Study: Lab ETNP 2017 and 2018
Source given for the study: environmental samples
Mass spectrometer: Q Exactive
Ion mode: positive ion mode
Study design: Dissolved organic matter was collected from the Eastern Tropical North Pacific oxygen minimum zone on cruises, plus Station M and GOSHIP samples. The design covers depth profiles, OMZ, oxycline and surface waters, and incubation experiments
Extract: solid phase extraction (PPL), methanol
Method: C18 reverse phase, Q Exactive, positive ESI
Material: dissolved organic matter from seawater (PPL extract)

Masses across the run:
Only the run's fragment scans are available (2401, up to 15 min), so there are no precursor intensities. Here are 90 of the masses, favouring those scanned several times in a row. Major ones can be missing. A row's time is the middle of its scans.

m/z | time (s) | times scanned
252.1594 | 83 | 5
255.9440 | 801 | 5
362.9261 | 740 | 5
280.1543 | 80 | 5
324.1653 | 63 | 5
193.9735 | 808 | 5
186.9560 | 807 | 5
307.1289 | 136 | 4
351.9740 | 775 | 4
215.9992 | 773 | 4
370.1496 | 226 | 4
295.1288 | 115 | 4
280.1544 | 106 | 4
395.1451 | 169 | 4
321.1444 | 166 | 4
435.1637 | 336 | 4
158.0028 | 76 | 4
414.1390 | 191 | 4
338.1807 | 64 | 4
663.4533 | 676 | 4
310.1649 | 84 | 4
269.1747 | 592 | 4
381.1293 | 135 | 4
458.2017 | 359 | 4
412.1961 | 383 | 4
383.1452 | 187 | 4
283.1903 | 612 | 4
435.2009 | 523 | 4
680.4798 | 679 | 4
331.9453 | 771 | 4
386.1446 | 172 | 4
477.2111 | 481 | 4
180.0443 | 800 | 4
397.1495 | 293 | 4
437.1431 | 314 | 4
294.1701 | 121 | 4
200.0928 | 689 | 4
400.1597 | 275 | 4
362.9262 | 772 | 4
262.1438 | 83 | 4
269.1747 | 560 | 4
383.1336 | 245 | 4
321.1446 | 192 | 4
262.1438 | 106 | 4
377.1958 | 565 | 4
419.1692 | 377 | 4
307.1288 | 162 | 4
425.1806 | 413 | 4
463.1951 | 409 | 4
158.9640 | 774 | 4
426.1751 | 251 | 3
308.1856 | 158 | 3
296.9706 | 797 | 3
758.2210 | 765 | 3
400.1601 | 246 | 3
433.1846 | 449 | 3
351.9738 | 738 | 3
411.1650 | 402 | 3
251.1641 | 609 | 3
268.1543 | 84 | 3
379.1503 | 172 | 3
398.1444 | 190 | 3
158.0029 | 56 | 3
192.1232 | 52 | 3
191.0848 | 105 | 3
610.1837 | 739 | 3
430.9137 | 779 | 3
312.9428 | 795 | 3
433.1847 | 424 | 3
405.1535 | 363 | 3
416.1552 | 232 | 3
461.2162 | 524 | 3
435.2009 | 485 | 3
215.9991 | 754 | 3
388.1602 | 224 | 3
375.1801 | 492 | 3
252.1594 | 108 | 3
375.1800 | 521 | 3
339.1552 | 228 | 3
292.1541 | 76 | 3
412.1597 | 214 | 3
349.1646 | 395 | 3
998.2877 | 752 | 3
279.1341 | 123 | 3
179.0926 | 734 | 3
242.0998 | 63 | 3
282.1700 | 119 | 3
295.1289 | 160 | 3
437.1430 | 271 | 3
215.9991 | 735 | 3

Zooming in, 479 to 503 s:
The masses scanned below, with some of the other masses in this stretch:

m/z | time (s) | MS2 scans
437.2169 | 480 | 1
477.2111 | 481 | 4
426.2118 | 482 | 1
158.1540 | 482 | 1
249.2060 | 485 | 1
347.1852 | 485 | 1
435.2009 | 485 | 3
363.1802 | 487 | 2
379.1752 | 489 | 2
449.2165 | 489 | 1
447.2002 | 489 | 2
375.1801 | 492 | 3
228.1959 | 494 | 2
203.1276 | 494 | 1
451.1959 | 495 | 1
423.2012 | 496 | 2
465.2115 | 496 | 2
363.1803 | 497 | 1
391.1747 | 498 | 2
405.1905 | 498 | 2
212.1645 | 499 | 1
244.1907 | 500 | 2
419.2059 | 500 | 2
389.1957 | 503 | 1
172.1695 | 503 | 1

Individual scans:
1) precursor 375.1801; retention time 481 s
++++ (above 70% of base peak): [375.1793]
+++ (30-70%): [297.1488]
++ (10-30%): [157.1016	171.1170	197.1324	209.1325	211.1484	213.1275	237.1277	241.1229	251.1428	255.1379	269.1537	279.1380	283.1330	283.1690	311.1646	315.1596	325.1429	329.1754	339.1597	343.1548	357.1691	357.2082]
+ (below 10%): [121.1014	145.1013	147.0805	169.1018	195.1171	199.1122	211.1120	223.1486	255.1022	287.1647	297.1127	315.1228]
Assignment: Assigned ions: 357.1691 C21H25O5+, 329.1754 C20H25O4+, 315.1596 C19H23O4+, 297.1488 C19H21O3+, 283.1330 C18H19O3+, 255.1379 C17H19O2+. Composition C21H27O6+; not identified further.

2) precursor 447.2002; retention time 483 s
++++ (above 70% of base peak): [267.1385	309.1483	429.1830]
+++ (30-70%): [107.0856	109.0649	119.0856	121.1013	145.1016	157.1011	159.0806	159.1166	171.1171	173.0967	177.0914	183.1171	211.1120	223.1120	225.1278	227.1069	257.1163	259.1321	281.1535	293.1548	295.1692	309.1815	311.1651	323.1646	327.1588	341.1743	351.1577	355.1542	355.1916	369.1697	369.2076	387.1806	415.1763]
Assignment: Composition C24H31O8+; not identified further. A better scan would help confirm this.

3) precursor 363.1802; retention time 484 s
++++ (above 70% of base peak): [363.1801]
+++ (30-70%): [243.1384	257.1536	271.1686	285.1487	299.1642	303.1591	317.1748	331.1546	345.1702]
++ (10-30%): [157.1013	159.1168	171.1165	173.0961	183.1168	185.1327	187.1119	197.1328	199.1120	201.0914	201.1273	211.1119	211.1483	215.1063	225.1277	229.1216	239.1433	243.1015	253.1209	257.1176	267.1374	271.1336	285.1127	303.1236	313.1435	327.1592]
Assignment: Fragment formulas: 345.1702 C20H25O5+, 299.1642 C19H23O3+, 285.1487 C18H21O3+, 257.1536 C17H21O2+. Composition C20H27O6+; not identified further.

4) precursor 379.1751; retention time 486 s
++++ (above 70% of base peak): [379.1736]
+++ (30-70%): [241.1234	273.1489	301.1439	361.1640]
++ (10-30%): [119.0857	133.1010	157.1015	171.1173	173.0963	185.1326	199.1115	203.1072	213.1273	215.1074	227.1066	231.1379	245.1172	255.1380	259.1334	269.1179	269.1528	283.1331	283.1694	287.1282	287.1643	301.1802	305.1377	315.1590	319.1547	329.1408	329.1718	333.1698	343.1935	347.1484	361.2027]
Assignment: Mass differences fit H2O to 361.1640, CH4O to 347.1484, C2H4O2 to 319.1547, C6H12O6 to 199.1115. Peaks explained: 301.1439 C18H21O4+, 273.1489 C17H21O3+. Likely formula C20H26O7 ([M+H]+, ion C20H27O7+).

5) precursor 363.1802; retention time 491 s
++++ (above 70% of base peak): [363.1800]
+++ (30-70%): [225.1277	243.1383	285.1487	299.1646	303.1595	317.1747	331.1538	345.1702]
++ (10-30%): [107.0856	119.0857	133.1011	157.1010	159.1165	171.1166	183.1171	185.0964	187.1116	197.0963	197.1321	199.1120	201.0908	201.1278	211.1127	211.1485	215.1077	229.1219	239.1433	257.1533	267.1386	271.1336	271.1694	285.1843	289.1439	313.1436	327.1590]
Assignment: Fragments: 345.1702 C20H25O5+, 303.1595 C18H23O4+, 299.1646 C19H23O3+, 285.1487 C18H21O3+. Composition C20H27O6+; not identified further.

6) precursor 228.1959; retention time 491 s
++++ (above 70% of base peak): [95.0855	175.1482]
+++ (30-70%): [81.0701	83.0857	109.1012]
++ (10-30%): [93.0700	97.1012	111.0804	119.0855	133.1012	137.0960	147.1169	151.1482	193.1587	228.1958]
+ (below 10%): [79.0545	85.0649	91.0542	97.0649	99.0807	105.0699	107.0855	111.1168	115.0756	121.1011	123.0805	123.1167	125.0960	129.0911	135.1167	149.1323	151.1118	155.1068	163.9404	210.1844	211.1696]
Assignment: Assigned product ions: 175.1482 C13H19+, 109.1012 C8H13+, 95.0855 C7H11+, 81.0701 C6H9+. Composition C13H26NO2+; not identified further.

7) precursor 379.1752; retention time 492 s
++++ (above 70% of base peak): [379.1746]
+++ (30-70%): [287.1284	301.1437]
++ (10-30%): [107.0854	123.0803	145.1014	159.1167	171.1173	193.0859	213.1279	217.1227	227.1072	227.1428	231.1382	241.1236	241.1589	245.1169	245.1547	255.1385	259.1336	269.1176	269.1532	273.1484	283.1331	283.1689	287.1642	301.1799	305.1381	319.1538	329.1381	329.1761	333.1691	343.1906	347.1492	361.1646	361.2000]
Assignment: Peaks explained: 319.1538 C18H23O5+, 301.1437 C18H21O4+, 287.1284 C17H19O4+, 283.1331 C18H19O3+, 259.1336 C16H19O3+, 227.1072 C15H15O2+. Likely formula C20H26O7 ([M+H]+, ion C20H27O7+).

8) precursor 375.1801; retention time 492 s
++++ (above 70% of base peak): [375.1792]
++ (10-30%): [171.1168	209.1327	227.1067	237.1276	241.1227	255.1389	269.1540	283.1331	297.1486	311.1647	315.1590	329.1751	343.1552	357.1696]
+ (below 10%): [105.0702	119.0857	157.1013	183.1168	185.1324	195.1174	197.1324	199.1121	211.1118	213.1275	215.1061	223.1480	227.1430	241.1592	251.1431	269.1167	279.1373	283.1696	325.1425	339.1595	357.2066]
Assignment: Assigned product ions: 357.1696 C21H25O5+, 329.1751 C20H25O4+, 297.1486 C19H21O3+, 269.1540 C18H21O2+. Composition C21H27O6+; not identified further.

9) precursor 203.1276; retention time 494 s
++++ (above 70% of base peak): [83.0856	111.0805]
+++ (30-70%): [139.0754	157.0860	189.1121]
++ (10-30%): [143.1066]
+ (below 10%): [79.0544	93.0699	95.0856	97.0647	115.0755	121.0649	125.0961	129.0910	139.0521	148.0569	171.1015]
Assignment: Assigned product ions: 111.0805 C7H11O+, 83.0856 C6H11+. Likely formula C10H18O4 ([M+H]+, ion C10H19O4+). Likely class: Fatty Acyls.
Chance of each structure for C10H18O4 [M+H]+: 8-ethoxy-8-oxooctanoic acid, CCOC(=O)CCCCCCC(=O)O: 0.18; Dimethyl suberate, COC(=O)CCCCCCC(=O)OC: 0.13; Sebacic acid, O=C(O)CCCCCCCCC(=O)O: 0.09; COC(=O)CCCCCCCC(=O)O: 0.08; other: 0.52

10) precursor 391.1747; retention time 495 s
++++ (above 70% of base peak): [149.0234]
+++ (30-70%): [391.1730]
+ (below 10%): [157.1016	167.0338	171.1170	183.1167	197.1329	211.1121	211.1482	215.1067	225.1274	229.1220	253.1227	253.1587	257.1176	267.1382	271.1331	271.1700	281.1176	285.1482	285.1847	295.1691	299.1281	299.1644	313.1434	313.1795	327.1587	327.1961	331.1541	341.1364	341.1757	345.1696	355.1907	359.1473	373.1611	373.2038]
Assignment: Fragments: 327.1587 C20H23O4+, 313.1434 C19H21O4+, 285.1482 C18H21O3+, 271.1331 C17H19O3+, 167.0338 C8H7O4+, 149.0234 C8H5O3+. Composition C21H27O7+; not identified further.

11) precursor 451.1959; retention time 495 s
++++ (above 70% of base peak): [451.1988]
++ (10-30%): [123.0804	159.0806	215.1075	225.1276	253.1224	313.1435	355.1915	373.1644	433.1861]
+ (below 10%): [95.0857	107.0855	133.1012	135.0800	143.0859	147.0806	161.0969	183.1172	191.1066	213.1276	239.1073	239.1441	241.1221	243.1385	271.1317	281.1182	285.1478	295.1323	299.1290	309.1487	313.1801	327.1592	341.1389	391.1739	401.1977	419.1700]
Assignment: Fragment formulas: 373.1644 C21H25O6+, 313.1435 C19H21O4+. Composition C23H31O9+; not identified further.

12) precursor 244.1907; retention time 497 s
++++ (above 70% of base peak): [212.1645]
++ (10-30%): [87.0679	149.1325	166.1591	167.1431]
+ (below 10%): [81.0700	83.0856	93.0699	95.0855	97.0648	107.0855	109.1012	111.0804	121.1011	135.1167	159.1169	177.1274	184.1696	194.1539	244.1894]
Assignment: Fragment formulas: 212.1645 C12H22NO2+, 167.1431 C11H19O+, 166.1591 C11H20N+, 149.1325 C11H17+, 93.0699 C7H9+, 83.0856 C6H11+. Likely formula C13H25NO3 ([M+H]+, ion C13H26NO3+). Likely class: Fatty Acyls.

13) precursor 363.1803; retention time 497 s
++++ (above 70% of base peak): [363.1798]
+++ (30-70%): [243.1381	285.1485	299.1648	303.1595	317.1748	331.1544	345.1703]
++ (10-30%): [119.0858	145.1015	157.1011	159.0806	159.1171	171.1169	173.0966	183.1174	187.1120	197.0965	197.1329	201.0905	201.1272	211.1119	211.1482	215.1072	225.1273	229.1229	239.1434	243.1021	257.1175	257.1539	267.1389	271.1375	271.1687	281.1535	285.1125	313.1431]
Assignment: Assigned product ions: 317.1748 C19H25O4+, 285.1485 C18H21O3+. Likely formula C20H26O6 ([M+H]+, ion C20H27O6+).

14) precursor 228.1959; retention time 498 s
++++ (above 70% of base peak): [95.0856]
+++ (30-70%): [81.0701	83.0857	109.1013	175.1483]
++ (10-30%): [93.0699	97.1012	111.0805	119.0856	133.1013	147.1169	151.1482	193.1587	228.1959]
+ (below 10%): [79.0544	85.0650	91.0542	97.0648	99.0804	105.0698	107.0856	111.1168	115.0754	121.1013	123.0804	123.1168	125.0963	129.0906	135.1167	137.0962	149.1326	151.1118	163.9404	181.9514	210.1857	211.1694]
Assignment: Assigned product ions: 175.1483 C13H19+, 109.1013 C8H13+, 95.0856 C7H11+. Composition C13H26NO2+; not identified further. Likely class: Fatty Acyls.

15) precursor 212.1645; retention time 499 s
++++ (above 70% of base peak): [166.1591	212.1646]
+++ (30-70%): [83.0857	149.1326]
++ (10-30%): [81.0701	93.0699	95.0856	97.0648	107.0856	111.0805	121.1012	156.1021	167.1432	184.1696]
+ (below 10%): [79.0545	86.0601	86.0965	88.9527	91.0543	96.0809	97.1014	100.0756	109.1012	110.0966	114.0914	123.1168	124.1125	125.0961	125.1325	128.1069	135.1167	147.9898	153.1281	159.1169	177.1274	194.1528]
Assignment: Fragments: 166.1591 C11H20N+, 149.1326 C11H17+, 93.0699 C7H9+, 83.0857 C6H11+. Composition C12H22NO2+; not identified further.

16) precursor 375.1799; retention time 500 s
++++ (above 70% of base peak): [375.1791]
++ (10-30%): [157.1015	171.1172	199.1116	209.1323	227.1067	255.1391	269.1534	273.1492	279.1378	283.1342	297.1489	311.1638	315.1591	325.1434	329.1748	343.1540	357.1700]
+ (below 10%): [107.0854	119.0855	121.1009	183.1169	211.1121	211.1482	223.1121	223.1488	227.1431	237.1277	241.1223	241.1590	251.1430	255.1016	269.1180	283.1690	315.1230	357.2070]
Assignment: Fragments: 357.1700 C21H25O5+, 343.1540 C20H23O5+, 329.1748 C20H25O4+, 315.1591 C19H23O4+, 297.1489 C19H21O3+, 269.1534 C18H21O2+. Composition C21H27O6+; not identified further.

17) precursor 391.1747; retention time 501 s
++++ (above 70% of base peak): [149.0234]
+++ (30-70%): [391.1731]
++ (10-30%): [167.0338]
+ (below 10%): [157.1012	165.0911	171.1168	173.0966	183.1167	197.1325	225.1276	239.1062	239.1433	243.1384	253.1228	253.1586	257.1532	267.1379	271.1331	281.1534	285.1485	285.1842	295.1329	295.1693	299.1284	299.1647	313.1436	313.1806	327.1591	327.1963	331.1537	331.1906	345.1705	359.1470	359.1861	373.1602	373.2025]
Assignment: Assigned ions: 331.1537 C19H23O5+, 313.1436 C19H21O4+, 285.1485 C18H21O3+, 253.1228 C17H17O2+, 167.0338 C8H7O4+, 149.0234 C8H5O3+. Composition C21H27O7+; not identified further.

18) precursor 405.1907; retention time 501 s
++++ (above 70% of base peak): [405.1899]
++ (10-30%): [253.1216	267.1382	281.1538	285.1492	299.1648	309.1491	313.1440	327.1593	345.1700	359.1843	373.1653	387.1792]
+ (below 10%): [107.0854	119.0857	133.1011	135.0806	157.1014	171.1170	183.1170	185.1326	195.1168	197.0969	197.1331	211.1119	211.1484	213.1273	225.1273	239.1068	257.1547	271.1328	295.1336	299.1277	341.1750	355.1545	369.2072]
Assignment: Fragments: 387.1792 C22H27O6+, 373.1653 C21H25O6+, 345.1700 C20H25O5+, 327.1593 C20H23O4+, 285.1492 C18H21O3+, 281.1538 C19H21O2+. Composition C22H29O7+; not identified further.

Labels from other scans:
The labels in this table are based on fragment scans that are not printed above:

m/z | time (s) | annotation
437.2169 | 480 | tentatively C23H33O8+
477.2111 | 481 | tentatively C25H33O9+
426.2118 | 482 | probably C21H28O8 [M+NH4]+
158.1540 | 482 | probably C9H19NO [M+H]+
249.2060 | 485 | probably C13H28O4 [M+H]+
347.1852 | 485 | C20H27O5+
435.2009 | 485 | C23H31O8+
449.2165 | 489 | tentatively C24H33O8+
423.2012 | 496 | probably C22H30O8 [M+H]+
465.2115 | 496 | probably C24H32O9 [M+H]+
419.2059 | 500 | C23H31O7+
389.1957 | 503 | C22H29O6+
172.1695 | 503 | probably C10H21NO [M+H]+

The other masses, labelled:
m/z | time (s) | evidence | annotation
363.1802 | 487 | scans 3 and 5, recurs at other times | C20H27O6+ (perhaps background, or a peak's tail)
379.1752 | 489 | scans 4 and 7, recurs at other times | probably C20H26O7 [M+H]+ (perhaps background, or a peak's tail)
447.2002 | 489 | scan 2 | probably C24H31O8+
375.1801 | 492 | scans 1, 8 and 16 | C21H27O6+
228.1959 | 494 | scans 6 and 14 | C13H26NO2+
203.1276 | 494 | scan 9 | probably C10H18O4 [M+H]+
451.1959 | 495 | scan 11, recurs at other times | C23H31O9+ (perhaps background, or a peak's tail)
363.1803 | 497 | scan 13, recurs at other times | probably C20H26O6 [M+H]+ (perhaps background, or a peak's tail)
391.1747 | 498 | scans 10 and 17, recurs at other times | C21H27O7+ (perhaps background, or a peak's tail)
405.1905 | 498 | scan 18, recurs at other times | C22H29O7+ (perhaps background, or a peak's tail)
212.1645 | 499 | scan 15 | C12H22NO2+
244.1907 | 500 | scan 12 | probably C13H25NO3 [M+H]+